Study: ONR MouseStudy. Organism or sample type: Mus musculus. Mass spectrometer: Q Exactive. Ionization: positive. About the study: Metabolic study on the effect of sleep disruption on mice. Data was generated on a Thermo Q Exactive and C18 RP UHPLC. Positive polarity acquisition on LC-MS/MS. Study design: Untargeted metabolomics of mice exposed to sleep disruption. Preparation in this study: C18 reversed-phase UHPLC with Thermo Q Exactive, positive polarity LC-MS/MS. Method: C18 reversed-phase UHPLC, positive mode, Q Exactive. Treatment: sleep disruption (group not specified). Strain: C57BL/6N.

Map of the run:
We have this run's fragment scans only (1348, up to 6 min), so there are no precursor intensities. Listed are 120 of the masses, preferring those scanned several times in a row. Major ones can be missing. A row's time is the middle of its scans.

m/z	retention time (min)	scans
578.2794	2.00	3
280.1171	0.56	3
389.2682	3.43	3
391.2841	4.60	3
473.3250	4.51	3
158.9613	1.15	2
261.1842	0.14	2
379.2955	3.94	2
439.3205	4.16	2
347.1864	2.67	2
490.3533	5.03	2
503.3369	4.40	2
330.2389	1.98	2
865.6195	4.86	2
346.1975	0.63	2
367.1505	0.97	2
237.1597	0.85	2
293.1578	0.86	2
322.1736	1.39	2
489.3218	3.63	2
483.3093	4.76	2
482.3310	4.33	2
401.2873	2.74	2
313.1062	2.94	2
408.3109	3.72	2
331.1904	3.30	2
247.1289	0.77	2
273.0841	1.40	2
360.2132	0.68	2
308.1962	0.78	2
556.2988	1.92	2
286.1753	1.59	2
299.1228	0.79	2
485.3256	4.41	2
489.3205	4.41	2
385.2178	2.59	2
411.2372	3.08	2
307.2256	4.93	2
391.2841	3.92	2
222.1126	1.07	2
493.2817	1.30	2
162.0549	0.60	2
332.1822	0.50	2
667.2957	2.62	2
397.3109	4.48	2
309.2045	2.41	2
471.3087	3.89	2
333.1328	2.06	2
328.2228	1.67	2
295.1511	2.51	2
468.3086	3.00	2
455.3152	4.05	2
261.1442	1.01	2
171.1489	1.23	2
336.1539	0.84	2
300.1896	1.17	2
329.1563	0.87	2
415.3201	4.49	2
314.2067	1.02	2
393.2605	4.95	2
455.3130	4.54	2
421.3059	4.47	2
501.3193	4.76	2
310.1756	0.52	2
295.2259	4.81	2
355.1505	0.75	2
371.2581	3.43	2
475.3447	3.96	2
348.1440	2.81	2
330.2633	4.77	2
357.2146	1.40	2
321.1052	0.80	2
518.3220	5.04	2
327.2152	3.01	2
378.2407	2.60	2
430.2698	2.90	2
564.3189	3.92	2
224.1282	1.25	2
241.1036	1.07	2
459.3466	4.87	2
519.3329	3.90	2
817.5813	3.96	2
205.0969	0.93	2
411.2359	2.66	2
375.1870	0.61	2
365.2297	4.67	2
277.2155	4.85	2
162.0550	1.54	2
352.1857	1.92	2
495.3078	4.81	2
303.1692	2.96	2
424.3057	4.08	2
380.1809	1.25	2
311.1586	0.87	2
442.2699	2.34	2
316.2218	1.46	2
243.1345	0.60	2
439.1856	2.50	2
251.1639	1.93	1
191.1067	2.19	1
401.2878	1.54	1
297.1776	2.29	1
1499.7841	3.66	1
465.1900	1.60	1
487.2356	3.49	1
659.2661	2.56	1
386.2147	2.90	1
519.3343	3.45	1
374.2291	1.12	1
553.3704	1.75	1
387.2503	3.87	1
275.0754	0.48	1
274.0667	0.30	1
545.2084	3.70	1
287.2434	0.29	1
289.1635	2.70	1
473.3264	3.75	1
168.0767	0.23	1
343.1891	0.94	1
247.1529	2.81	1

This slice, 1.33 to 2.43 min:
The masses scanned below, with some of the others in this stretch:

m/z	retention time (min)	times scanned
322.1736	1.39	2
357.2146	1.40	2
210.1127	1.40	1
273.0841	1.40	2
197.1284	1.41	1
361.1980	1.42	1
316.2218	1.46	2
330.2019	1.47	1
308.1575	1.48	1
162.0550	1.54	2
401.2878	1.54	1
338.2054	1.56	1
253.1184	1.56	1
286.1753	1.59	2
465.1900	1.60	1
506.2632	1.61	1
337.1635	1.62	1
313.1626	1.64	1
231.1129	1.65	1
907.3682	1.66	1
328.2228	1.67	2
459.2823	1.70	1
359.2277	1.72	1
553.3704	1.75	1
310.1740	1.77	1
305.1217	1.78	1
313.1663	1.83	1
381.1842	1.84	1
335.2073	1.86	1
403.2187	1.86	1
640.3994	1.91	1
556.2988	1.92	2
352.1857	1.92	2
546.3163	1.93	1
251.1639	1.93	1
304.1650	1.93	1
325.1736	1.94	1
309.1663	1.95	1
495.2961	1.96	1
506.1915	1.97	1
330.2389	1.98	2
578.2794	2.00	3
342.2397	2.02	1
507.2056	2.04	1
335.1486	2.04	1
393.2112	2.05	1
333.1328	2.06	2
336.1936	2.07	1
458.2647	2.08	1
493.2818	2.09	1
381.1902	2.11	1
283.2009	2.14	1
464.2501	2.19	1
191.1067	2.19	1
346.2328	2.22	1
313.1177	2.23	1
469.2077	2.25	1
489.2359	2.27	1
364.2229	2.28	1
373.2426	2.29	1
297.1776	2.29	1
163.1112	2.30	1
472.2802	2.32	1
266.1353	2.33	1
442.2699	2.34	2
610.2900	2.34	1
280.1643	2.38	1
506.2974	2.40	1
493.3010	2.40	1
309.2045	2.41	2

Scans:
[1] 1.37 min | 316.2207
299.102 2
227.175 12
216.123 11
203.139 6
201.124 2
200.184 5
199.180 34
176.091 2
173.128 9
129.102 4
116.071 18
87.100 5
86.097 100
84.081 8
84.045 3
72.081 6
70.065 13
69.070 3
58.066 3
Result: Low-mass fragments fit 116.071 C5H10NO2+, 86.097 C5H12N+, 84.081 C5H10N+, 72.081 C4H10N+, 70.065 C4H8N+. Often a marker: 86.097 (leucine or isoleucine immonium); isomers are possible.

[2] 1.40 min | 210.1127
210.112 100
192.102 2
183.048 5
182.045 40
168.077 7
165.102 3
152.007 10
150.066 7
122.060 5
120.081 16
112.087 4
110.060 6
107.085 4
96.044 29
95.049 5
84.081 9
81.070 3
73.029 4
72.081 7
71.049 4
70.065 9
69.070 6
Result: Ion formula probably C11H16NO3+.
Annotated peaks:
- 210.112 = precursor
- 192.102 = C11H14NO2+
- 122.060 = C7H8NO+
- 120.081 = C8H10N+
- 110.060 = C6H8NO+
- 107.085 = C8H11+
- 96.044 = C5H6NO+
- 95.049 = C6H7O+
- 84.081 = C5H10N+
- 81.070 = C6H9+
- 73.029 = C3H5O2+
- 72.081 = C4H10N+
- 71.049 = C4H7O+
- 70.065 = C4H8N+
- 69.070 = C5H9+

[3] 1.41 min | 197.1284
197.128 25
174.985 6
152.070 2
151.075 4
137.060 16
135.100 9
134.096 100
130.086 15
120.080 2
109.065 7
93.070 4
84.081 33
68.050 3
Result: [M+H]+ of C10H16N2O2; best candidate, uncertain: alpha-Amino-1H-pyrrole-1-hexanoic acid, NC(CCCCn1cccc1)C(=O)O. Likely class: Carboxylic acids and derivatives.
Candidates for C10H16N2O2 [M+H]+, with the chance of each:
- alpha-Amino-1H-pyrrole-1-hexanoic acid, NC(CCCCn1cccc1)C(=O)O 0.61
- Amyclenomycin, NC1C=CC(CCC(N)C(=O)O)C=C1 0.06
- none of these 0.33
Annotated peaks:
- 197.128 = precursor
- 137.060 = C8H9O2+
- 134.096 = C9H12N+
- 130.086 = C6H12NO2+
- 109.065 = C7H9O+
- 93.070 = C7H9+
- 84.081 = C5H10N+

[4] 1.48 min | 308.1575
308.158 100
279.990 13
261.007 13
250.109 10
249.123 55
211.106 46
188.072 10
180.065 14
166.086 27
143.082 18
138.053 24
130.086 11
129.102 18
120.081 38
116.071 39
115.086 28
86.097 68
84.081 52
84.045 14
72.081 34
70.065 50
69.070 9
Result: Likely formula C13H23N3O4 ([M+Na]+, ion C13H23N3NaO4+).
Annotated peaks:
- 308.158 = precursor
- 249.123 = C13H17N2O3+
- 211.106 = C8H16N2NaO3+
- 180.065 = C9H10NO3+
- 166.086 = C9H12NO2+
- 143.082 = C6H11N2O2+
- 138.053 = C5H9NNaO2+
- 130.086 = C6H12NO2+
- 129.102 = C6H13N2O+
- 120.081 = C8H10N+
- 116.071 = C5H10NO2+
- 115.086 = C5H11N2O+
- 86.097 = C5H12N+
- 84.081 = C5H10N+
- 84.045 = C4H6NO+
- 72.081 = C4H10N+
- 70.065 = C4H8N+
- 69.070 = C5H9+

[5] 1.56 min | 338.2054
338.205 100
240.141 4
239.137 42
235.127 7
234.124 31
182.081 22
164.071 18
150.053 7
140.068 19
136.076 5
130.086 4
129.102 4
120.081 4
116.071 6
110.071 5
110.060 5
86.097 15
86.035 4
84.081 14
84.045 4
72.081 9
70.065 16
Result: Likely formula C15H29N3O4 ([M+Na]+, ion C15H29N3NaO4+).
Candidates for C15H29N3O4 [M+Na]+, with the chance of each:
- CC(C)C(N)C(=O)NC(C(=O)NC(C(=O)O)C(C)C)C(C)C 0.23
- none of these 0.77
Annotated peaks:
- 338.205 = precursor
- 239.137 = C10H20N2NaO3+
- 182.081 = C9H12NO3+
- 164.071 = C9H10NO2+
- 150.053 = C6H9NNaO2+
- 140.068 = C5H11NNaO2+
- 136.076 = C8H10NO+
- 130.086 = C6H12NO2+
- 129.102 = C6H13N2O+
- 120.081 = C8H10N+
- 116.071 = C5H10NO2+
- 110.071 = C5H8N3+
- 110.060 = C6H8NO+
- 86.097 = C5H12N+
- 84.081 = C5H10N+
- 84.045 = C4H6NO+
- 72.081 = C4H10N+
- 70.065 = C4H8N+

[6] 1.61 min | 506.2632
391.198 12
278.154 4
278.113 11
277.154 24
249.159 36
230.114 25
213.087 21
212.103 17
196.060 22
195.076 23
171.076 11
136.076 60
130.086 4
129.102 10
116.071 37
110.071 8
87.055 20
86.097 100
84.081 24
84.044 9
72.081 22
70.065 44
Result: Low-mass fragments fit 116.071 C5H10NO2+, 87.055 C3H7N2O+, 86.097 C5H12N+, 84.081 C5H10N+, 84.044 C4H6NO+, 72.081 C4H10N+, 70.065 C4H8N+. Often a marker: 86.097 (leucine or isoleucine immonium), 84.081 (lysine or pipecolate immonium), 70.065 (proline immonium); isomers are possible.

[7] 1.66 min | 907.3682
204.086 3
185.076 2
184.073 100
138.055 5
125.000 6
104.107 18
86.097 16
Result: Low-mass fragments fit 104.107 C5H14NO+, 86.097 C5H12N+. Often a marker: 104.107 (choline); isomers are possible.

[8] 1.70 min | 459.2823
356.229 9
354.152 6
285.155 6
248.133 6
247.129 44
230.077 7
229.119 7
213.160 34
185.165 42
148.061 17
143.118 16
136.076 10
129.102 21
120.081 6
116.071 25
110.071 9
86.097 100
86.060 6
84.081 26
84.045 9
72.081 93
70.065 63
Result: Likely formula C21H38N4O7 ([M+H]+, ion C21H39N4O7+). Likely class: Polypeptides.
Annotated peaks:
- 285.155 = C12H21N4O4+
- 247.129 = C10H19N2O5+
- 230.077 = C8H12N3O5+
- 229.119 = C10H17N2O4+
- 213.160 = C11H21N2O2+
- 185.165 = C10H21N2O+
- 148.061 = C5H10NO4+
- 143.118 = C7H15N2O+
- 136.076 = C8H10NO+
- 129.102 = C6H13N2O+
- 120.081 = C8H10N+
- 116.071 = C5H10NO2+
- 110.071 = C5H8N3+
- 86.097 = C5H12N+
- 86.060 = C4H8NO+
- 84.081 = C5H10N+
- 84.045 = C4H6NO+
- 72.081 = C4H10N+
- 70.065 = C4H8N+

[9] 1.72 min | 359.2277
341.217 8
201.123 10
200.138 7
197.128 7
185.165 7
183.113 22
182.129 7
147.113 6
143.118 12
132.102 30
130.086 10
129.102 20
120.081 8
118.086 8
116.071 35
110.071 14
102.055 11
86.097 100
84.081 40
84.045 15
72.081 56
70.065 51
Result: Likely formula C16H30N4O5 ([M+H]+, ion C16H31N4O5+).
Annotated peaks:
- 341.217 = C16H29N4O4+
- 201.123 = C9H17N2O3+
- 200.138 = C9H18N3O2+
- 197.128 = C10H17N2O2+
- 185.165 = C10H21N2O+
- 183.113 = C9H15N2O2+
- 182.129 = C9H16N3O+
- 147.113 = C6H15N2O2+
- 143.118 = C7H15N2O+
- 132.102 = C6H14NO2+
- 130.086 = C6H12NO2+
- 129.102 = C6H13N2O+
- 120.081 = C8H10N+
- 118.086 = C5H12NO2+
- 116.071 = C5H10NO2+
- 110.071 = C5H8N3+
- 102.055 = C4H8NO2+
- 86.097 = C5H12N+
- 84.081 = C5H10N+
- 84.045 = C4H6NO+
- 72.081 = C4H10N+
- 70.065 = C4H8N+

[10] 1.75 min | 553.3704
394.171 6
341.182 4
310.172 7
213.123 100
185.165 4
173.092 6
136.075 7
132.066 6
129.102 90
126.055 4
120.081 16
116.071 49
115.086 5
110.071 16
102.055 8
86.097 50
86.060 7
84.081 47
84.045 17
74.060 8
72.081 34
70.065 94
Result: Low-mass fragments fit 132.066 C5H10NO3+, 120.081 C8H10N+, 116.071 C5H10NO2+, 102.055 C4H8NO2+, 86.097 C5H12N+, 86.060 C4H8NO+, 84.081 C5H10N+, 84.045 C4H6NO+, 74.060 C3H8NO+, 72.081 C4H10N+, 70.065 C4H8N+. Often a marker: 120.081 (phenylalanine immonium), 86.097 (leucine or isoleucine immonium), 84.081 (lysine or pipecolate immonium); isomers are possible.

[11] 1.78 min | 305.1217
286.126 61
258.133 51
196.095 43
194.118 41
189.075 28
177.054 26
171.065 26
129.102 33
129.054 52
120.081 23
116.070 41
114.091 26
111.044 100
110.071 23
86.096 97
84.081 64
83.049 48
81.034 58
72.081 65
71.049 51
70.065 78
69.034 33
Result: Low-mass fragments fit 120.081 C8H10N+, 116.070 C5H10NO2+, 86.096 C5H12N+, 84.081 C5H10N+, 72.081 C4H10N+, 71.049 C4H7O+, 70.065 C4H8N+, 69.034 C4H5O+. Often a marker: 120.081 (phenylalanine immonium), 86.096 (leucine or isoleucine immonium), 84.081 (lysine or pipecolate immonium); isomers are possible.

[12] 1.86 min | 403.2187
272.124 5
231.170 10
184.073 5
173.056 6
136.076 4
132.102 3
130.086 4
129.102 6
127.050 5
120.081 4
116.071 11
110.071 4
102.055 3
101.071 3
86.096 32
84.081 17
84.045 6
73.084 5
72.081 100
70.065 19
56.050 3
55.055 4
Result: Likely formula C17H30N4O7 ([M+H]+, ion C17H31N4O7+).
Annotated peaks:
- 272.124 = C11H18N3O5+
- 231.170 = C11H23N2O3+
- 173.056 = C6H9N2O4+
- 129.102 = C6H13N2O+
- 127.050 = C5H7N2O2+
- 116.071 = C5H10NO2+
- 86.096 = C5H12N+
- 84.081 = C5H10N+
- 84.045 = C4H6NO+
- 72.081 = C4H10N+
- 70.065 = C4H8N+

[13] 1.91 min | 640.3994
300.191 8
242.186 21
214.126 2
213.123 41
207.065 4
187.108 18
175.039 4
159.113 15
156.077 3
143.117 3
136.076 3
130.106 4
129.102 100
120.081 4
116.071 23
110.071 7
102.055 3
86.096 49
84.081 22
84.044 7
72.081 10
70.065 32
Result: Composition C30H54N7O8+; not identified further. Likely class: Polypeptides.
Annotated peaks:
- 300.191 = C14H26N3O4+
- 242.186 = C12H24N3O2+
- 213.123 = C10H17N2O3+
- 187.108 = C8H15N2O3+
- 159.113 = C7H15N2O2+
- 129.102 = C6H13N2O+
- 116.071 = C5H10NO2+
- 110.071 = C5H8N3+
- 86.096 = C5H12N+
- 84.081 = C5H10N+
- 84.044 = C4H6NO+
- 72.081 = C4H10N+
- 70.065 = C4H8N+

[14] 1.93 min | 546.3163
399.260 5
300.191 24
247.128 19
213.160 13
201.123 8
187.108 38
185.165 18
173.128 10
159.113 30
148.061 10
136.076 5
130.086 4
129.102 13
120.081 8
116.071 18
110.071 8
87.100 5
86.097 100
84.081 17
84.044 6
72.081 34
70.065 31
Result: Likely formula C24H43N5O9 ([M+H]+, ion C24H44N5O9+). Likely class: Carboxylic acids and derivatives.
Annotated peaks:
- 300.191 = C14H26N3O4+
- 247.128 = C10H19N2O5+
- 213.160 = C11H21N2O2+
- 201.123 = C9H17N2O3+
- 187.108 = C8H15N2O3+
- 185.165 = C10H21N2O+
- 173.128 = C8H17N2O2+
- 159.113 = C7H15N2O2+
- 148.061 = C5H10NO4+
- 136.076 = C8H10NO+
- 130.086 = C6H12NO2+
- 129.102 = C6H13N2O+
- 120.081 = C8H10N+
- 116.071 = C5H10NO2+
- 110.071 = C5H8N3+
- 86.097 = C5H12N+
- 84.081 = C5H10N+
- 84.044 = C4H6NO+
- 72.081 = C4H10N+
- 70.065 = C4H8N+

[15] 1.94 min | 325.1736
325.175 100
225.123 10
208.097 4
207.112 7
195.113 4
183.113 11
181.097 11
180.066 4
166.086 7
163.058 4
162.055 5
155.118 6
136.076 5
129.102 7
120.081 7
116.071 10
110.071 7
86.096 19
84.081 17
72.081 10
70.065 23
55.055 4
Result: Composition C16H25N2O5+; not identified further.
Annotated peaks:
- 325.175 = precursor
- 225.123 = C11H17N2O3+
- 208.097 = C11H14NO3+
- 207.112 = C11H15N2O2+
- 195.113 = C10H15N2O2+
- 183.113 = C9H15N2O2+
- 181.097 = C9H13N2O2+
- 180.066 = C9H10NO3+
- 166.086 = C9H12NO2+
- 162.055 = C9H8NO2+
- 155.118 = C8H15N2O+
- 136.076 = C8H10NO+
- 129.102 = C6H13N2O+
- 120.081 = C8H10N+
- 116.071 = C5H10NO2+
- 86.096 = C5H12N+
- 84.081 = C5H10N+
- 72.081 = C4H10N+
- 70.065 = C4H8N+
- 55.055 = C4H7+

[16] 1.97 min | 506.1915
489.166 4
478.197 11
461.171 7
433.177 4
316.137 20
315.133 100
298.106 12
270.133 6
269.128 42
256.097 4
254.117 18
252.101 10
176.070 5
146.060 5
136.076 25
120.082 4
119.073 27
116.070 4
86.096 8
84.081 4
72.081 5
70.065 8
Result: Likely formula C27H27N3O7 ([M+H]+, ion C27H28N3O7+). Likely class: Carboxylic acids and derivatives.
Candidates for C27H27N3O7 [M+H]+, with the chance of each:
- NC1Cc2ccc(O)c(c2)Oc2ccc(cc2)CC(C(=O)O)NC(=O)C(Cc2ccc(O)cc2)NC1=O (in silico) 0.14
- NC1Cc2ccc(cc2)Oc2cc(ccc2O)CC(C(=O)O)N=C(O)C(Cc2ccc(O)cc2)N=C1O (in silico) 0.03
- none of these 0.83
Annotated peaks:
- 489.166 = C27H25N2O7+
- 478.197 = C26H28N3O6+
- 461.171 = C26H25N2O6+
- 315.133 = C17H19N2O4+
- 298.106 = C17H16NO4+
- 269.128 = C16H17N2O2+
- 254.117 = C16H16NO2+
- 252.101 = C16H14NO2+
- 176.070 = C10H10NO2+
- 146.060 = C9H8NO+
- 136.076 = C8H10NO+
- 119.073 = C8H9N+•
- 86.096 = C5H12N+
- 84.081 = C5H10N+
- 72.081 = C4H10N+
- 70.065 = C4H8N+

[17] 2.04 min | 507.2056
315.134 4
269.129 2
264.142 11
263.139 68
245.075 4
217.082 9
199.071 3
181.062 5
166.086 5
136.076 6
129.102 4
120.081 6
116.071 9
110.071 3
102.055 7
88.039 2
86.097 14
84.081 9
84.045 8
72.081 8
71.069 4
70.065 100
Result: Likely formula C23H30N4O9 ([M+H]+, ion C23H31N4O9+). Likely class: Polypeptides.
Candidates for C23H30N4O9 [M+H]+, with the chance of each:
- NC(CC(=O)O)C(=O)NC(CCC(=O)O)C(=O)N1CCCC1C(=O)NC(Cc1ccccc1)C(=O)O (in silico) 0.19
- NC(CCC(=O)O)C(=O)NC(CC(=O)O)C(=O)N1CCCC1C(=O)NC(Cc1ccccc1)C(=O)O (in silico) 0.03
- none of these 0.78
Annotated peaks:
- 315.134 = C17H19N2O4+
- 263.139 = C14H19N2O3+
- 217.082 = C8H13N2O5+
- 181.062 = C8H9N2O3+
- 166.086 = C9H12NO2+
- 136.076 = C8H10NO+
- 129.102 = C6H13N2O+
- 120.081 = C8H10N+
- 116.071 = C5H10NO2+
- 102.055 = C4H8NO2+
- 86.097 = C5H12N+
- 84.081 = C5H10N+
- 84.045 = C4H6NO+
- 72.081 = C4H10N+
- 70.065 = C4H8N+

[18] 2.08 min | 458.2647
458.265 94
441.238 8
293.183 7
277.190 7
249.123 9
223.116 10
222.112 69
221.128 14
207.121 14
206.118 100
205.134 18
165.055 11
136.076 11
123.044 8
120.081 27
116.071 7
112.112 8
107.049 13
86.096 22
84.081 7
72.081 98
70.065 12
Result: Likely formula C25H35N3O5 ([M+H]+, ion C25H36N3O5+). Likely class: Phenols.
Candidates for C25H35N3O5 [M+H]+, with the chance of each:
- NCCCCN(CCCNC(=O)CCc1ccc(O)cc1)C(=O)CCc1ccc(O)c(O)c1 (in silico) 0.10
- NCCCCN(CCCNC(=O)CCc1ccc(O)c(O)c1)C(=O)CCc1ccc(O)cc1 (in silico) 0.06
- none of these 0.84
Annotated peaks:
- 458.265 = precursor
- 441.238 = C25H33N2O5+
- 277.190 = C16H25N2O2+
- 249.123 = C13H17N2O3+
- 222.112 = C12H16NO3+
- 221.128 = C12H17N2O2+
- 206.118 = C12H16NO2+
- 205.134 = C12H17N2O+
- 165.055 = C9H9O3+
- 136.076 = C8H10NO+
- 123.044 = C7H7O2+
- 120.081 = C8H10N+
- 116.071 = C5H10NO2+
- 112.112 = C7H14N+
- 107.049 = C7H7O+
- 86.096 = C5H12N+
- 84.081 = C5H10N+
- 72.081 = C4H10N+
- 70.065 = C4H8N+

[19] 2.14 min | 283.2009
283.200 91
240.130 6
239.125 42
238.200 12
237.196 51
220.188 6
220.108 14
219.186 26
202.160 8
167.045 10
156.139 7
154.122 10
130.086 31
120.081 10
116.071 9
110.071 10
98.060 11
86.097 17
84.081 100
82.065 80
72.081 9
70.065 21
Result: Composition C15H27N2O3+; not identified further. Likely class: Carboxylic acids and derivatives.
Annotated peaks:
- 283.200 = precursor
- 237.196 = C14H25N2O+
- 219.186 = C14H23N2+
- 202.160 = C14H20N+
- 156.139 = C9H18NO+
- 154.122 = C9H16NO+
- 130.086 = C6H12NO2+
- 120.081 = C8H10N+
- 116.071 = C5H10NO2+
- 98.060 = C5H8NO+
- 86.097 = C5H12N+
- 84.081 = C5H10N+
- 82.065 = C5H8N+
- 72.081 = C4H10N+
- 70.065 = C4H8N+

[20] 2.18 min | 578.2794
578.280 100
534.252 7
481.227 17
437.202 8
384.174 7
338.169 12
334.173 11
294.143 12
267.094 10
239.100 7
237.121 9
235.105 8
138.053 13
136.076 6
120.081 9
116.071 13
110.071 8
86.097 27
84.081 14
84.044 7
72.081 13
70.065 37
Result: Likely formula C25H41N5O9 ([M+Na]+, ion C25H41N5NaO9+).
Annotated peaks:
- 578.280 = precursor
- 534.252 = C23H37N5NaO8+
- 235.105 = C10H16N2NaO3+
- 138.053 = C5H9NNaO2+
- 136.076 = C8H10NO+
- 120.081 = C8H10N+
- 116.071 = C5H10NO2+
- 110.071 = C5H8N3+
- 86.097 = C5H12N+
- 84.081 = C5H10N+
- 84.044 = C4H6NO+
- 72.081 = C4H10N+
- 70.065 = C4H8N+

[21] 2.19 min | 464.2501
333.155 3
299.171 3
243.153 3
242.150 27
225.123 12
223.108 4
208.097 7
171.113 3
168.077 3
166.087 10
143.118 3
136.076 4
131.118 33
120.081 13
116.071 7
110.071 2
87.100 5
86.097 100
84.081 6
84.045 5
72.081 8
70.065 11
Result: Likely formula C22H33N5O6 ([M+H]+, ion C22H34N5O6+). Likely class: Polypeptides.
Candidates for C22H33N5O6 [M+H]+, with the chance of each:
- CC(C)CC(N)C(=O)NC(CCC(N)=O)C(=O)NCC(=O)NC(Cc1ccccc1)C(=O)O (in silico) 0.13
- CCC(C)C(N)C(=O)NC(CCC(N)=O)C(=O)NCC(=O)NC(Cc1ccccc1)C(=O)O (in silico) 0.04
- none of these 0.83
Annotated peaks:
- 242.150 = C11H20N3O3+
- 225.123 = C11H17N2O3+
- 223.108 = C11H15N2O3+
- 208.097 = C11H14NO3+
- 166.087 = C9H12NO2+
- 131.118 = C6H15N2O+
- 120.081 = C8H10N+
- 116.071 = C5H10NO2+
- 86.097 = C5H12N+
- 84.081 = C5H10N+
- 84.045 = C4H6NO+
- 72.081 = C4H10N+
- 70.065 = C4H8N+

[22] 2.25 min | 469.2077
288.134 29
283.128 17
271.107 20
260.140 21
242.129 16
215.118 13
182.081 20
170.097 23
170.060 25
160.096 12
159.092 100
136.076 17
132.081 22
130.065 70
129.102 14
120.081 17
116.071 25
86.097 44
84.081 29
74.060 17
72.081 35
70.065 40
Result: Likely CC(O)C(NC(=O)C(N)Cc1c[nH]c2ccccc12)C(=O)NC(Cc1ccc(O)cc1)C(=O)O or a close isomer (C24H28N4O6, [M+H]+). Likely class: Polypeptides.
Annotated peaks:
- 288.134 = C15H18N3O3+
- 283.128 = C13H19N2O5+
- 271.107 = C15H15N2O3+
- 260.140 = C14H18N3O2+
- 242.129 = C14H16N3O+
- 215.118 = C13H15N2O+
- 182.081 = C9H12NO3+
- 170.097 = C12H12N+
- 170.060 = C11H8NO+
- 159.092 = C10H11N2+
- 136.076 = C8H10NO+
- 132.081 = C9H10N+
- 130.065 = C9H8N+
- 129.102 = C6H13N2O+
- 120.081 = C8H10N+
- 116.071 = C5H10NO2+
- 86.097 = C5H12N+
- 84.081 = C5H10N+
- 74.060 = C3H8NO+
- 72.081 = C4H10N+
- 70.065 = C4H8N+

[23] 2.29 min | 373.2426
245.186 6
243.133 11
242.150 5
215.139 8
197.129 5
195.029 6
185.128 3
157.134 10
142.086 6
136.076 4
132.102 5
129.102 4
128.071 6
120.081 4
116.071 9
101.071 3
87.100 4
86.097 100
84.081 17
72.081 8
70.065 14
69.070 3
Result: Likely formula C17H32N4O5 ([M+H]+, ion C17H33N4O5+). Likely class: Polypeptides.
Annotated peaks:
- 245.186 = C12H25N2O3+
- 243.133 = C11H19N2O4+
- 242.150 = C11H20N3O3+
- 215.139 = C10H19N2O3+
- 197.129 = C10H17N2O2+
- 157.134 = C8H17N2O+
- 142.086 = C7H12NO2+
- 132.102 = C6H14NO2+
- 129.102 = C6H13N2O+
- 128.071 = C6H10NO2+
- 120.081 = C8H10N+
- 116.071 = C5H10NO2+
- 86.097 = C5H12N+
- 84.081 = C5H10N+
- 72.081 = C4H10N+
- 70.065 = C4H8N+

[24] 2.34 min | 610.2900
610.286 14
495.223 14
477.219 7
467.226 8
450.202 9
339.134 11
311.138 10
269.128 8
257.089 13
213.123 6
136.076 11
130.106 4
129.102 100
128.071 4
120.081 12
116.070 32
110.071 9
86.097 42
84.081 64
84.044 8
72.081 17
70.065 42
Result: Likely formula C31H39N5O8 ([M+H]+, ion C31H40N5O8+). Likely class: Carboxylic acids and derivatives.
Annotated peaks:
- 610.286 = precursor
- 495.223 = C26H31N4O6+
- 450.202 = C25H28N3O5+
- 339.134 = C19H19N2O4+
- 311.138 = C18H19N2O3+
- 269.128 = C16H17N2O2+
- 257.089 = C9H13N4O5+
- 213.123 = C10H17N2O3+
- 136.076 = C8H10NO+
- 129.102 = C6H13N2O+
- 120.081 = C8H10N+
- 116.070 = C5H10NO2+
- 110.071 = C5H8N3+
- 86.097 = C5H12N+
- 84.081 = C5H10N+
- 84.044 = C4H6NO+
- 72.081 = C4H10N+
- 70.065 = C4H8N+

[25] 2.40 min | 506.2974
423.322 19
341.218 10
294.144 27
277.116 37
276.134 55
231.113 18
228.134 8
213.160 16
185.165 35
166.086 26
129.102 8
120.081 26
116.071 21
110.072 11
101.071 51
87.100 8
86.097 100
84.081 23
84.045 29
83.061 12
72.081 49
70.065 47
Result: Likely formula C25H39N5O6 ([M+H]+, ion C25H40N5O6+). Likely class: Polypeptides.
Candidates for C25H39N5O6 [M+H]+, with the chance of each:
- CCC(C)C(N)C(=O)NC(C(=O)NC(CCC(N)=O)C(=O)NC(Cc1ccccc1)C(=O)O)C(C)C (in silico) 0.20
- none of these 0.80
Annotated peaks:
- 341.218 = C16H29N4O4+
- 294.144 = C14H20N3O4+
- 277.116 = C9H17N4O6+
- 276.134 = C14H18N3O3+
- 231.113 = C13H15N2O2+
- 228.134 = C10H18N3O3+
- 213.160 = C11H21N2O2+
- 185.165 = C10H21N2O+
- 166.086 = C9H12NO2+
- 129.102 = C6H13N2O+
- 120.081 = C8H10N+
- 116.071 = C5H10NO2+
- 110.072 = C5H8N3+
- 101.071 = C4H9N2O+
- 86.097 = C5H12N+
- 84.081 = C5H10N+
- 84.045 = C4H6NO+
- 83.061 = C4H7N2+
- 72.081 = C4H10N+
- 70.065 = C4H8N+

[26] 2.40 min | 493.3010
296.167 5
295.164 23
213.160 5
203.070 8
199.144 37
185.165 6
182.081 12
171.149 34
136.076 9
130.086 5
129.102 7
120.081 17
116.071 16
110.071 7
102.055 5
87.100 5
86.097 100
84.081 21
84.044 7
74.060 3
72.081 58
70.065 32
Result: Likely formula C25H40N4O6 ([M+H]+, ion C25H41N4O6+). Likely class: Polypeptides.
Candidates for C25H40N4O6 [M+H]+, with the chance of each:
- CCC(C)C(NC(=O)C(NC(=O)C(N)C(C)C)C(C)C)C(=O)NC(Cc1ccc(O)cc1)C(=O)O (in silico) 0.13
- CC(C)CC(NC(=O)C(NC(=O)C(N)C(C)C)C(C)C)C(=O)NC(Cc1ccc(O)cc1)C(=O)O (in silico) 0.04
- none of these 0.83
Annotated peaks:
- 295.164 = C15H23N2O4+
- 213.160 = C11H21N2O2+
- 203.070 = C12H11O3+
- 199.144 = C10H19N2O2+
- 185.165 = C10H21N2O+
- 182.081 = C9H12NO3+
- 171.149 = C9H19N2O+
- 136.076 = C8H10NO+
- 130.086 = C6H12NO2+
- 129.102 = C6H13N2O+
- 120.081 = C8H10N+
- 116.071 = C5H10NO2+
- 110.071 = C5H8N3+
- 102.055 = C4H8NO2+
- 86.097 = C5H12N+
- 84.081 = C5H10N+
- 84.044 = C4H6NO+
- 72.081 = C4H10N+
- 70.065 = C4H8N+

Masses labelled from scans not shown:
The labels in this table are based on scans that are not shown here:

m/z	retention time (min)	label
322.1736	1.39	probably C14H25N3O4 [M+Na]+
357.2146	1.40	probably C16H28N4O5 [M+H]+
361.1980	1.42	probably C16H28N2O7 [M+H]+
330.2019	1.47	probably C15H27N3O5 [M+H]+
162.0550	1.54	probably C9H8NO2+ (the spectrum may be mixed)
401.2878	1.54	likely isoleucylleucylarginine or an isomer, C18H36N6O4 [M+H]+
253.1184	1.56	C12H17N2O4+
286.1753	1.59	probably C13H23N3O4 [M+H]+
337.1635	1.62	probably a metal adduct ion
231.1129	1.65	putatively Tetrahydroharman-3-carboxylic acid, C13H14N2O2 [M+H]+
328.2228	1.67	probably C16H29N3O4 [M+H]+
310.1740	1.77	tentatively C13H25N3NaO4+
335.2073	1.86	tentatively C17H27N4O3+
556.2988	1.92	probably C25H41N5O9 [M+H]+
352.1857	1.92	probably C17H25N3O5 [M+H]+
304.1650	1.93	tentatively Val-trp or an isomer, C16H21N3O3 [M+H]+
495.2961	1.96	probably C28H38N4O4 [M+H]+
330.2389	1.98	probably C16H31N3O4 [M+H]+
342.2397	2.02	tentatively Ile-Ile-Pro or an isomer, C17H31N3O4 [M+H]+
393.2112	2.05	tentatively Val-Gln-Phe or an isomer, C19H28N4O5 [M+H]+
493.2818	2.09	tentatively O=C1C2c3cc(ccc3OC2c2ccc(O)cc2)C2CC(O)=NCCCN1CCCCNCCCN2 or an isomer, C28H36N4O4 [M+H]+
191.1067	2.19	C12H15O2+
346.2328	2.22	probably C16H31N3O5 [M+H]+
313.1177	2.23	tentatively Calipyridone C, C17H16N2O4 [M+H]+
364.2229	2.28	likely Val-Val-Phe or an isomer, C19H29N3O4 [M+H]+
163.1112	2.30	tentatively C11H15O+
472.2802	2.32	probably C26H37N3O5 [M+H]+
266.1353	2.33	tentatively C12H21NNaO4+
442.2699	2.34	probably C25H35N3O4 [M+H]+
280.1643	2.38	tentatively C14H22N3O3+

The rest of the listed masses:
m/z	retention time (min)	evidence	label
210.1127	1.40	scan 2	tentatively C11H16NO3+
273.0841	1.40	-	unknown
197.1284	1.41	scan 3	tentatively alpha-Amino-1H-pyrrole-1-hexanoic acid, C10H16N2O2 [M+H]+
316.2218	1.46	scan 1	unknown
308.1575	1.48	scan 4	probably C13H23N3O4 [M+Na]+
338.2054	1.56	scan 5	probably C15H29N3O4 [M+Na]+
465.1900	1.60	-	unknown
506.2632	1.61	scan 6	unknown
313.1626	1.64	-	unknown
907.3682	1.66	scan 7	unknown
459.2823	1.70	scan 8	probably C21H38N4O7 [M+H]+
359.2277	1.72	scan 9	probably C16H30N4O5 [M+H]+
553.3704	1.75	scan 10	unknown
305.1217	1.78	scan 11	unknown
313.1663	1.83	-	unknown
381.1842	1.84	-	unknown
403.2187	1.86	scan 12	probably C17H30N4O7 [M+H]+
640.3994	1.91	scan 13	C30H54N7O8+
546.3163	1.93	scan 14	probably C24H43N5O9 [M+H]+
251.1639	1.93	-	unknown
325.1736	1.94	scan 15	C16H25N2O5+
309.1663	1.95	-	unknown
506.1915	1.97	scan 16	probably C27H27N3O7 [M+H]+
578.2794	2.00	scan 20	probably C25H41N5O9 [M+Na]+
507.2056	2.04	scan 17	probably C23H30N4O9 [M+H]+
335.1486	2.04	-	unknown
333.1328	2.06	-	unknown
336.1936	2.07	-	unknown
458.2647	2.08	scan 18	probably C25H35N3O5 [M+H]+
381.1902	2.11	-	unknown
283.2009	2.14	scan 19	C15H27N2O3+
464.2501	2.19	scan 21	probably C22H33N5O6 [M+H]+
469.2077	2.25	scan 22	likely CC(O)C(NC(=O)C(N)Cc1c[nH]c2ccccc12)C(=O)NC(Cc1ccc(O)cc1)C(=O)O or an isomer, C24H28N4O6 [M+H]+
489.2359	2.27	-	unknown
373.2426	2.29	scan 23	probably C17H32N4O5 [M+H]+
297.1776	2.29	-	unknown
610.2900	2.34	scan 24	probably C31H39N5O8 [M+H]+
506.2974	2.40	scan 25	probably C25H39N5O6 [M+H]+
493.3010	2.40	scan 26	probably C25H40N4O6 [M+H]+
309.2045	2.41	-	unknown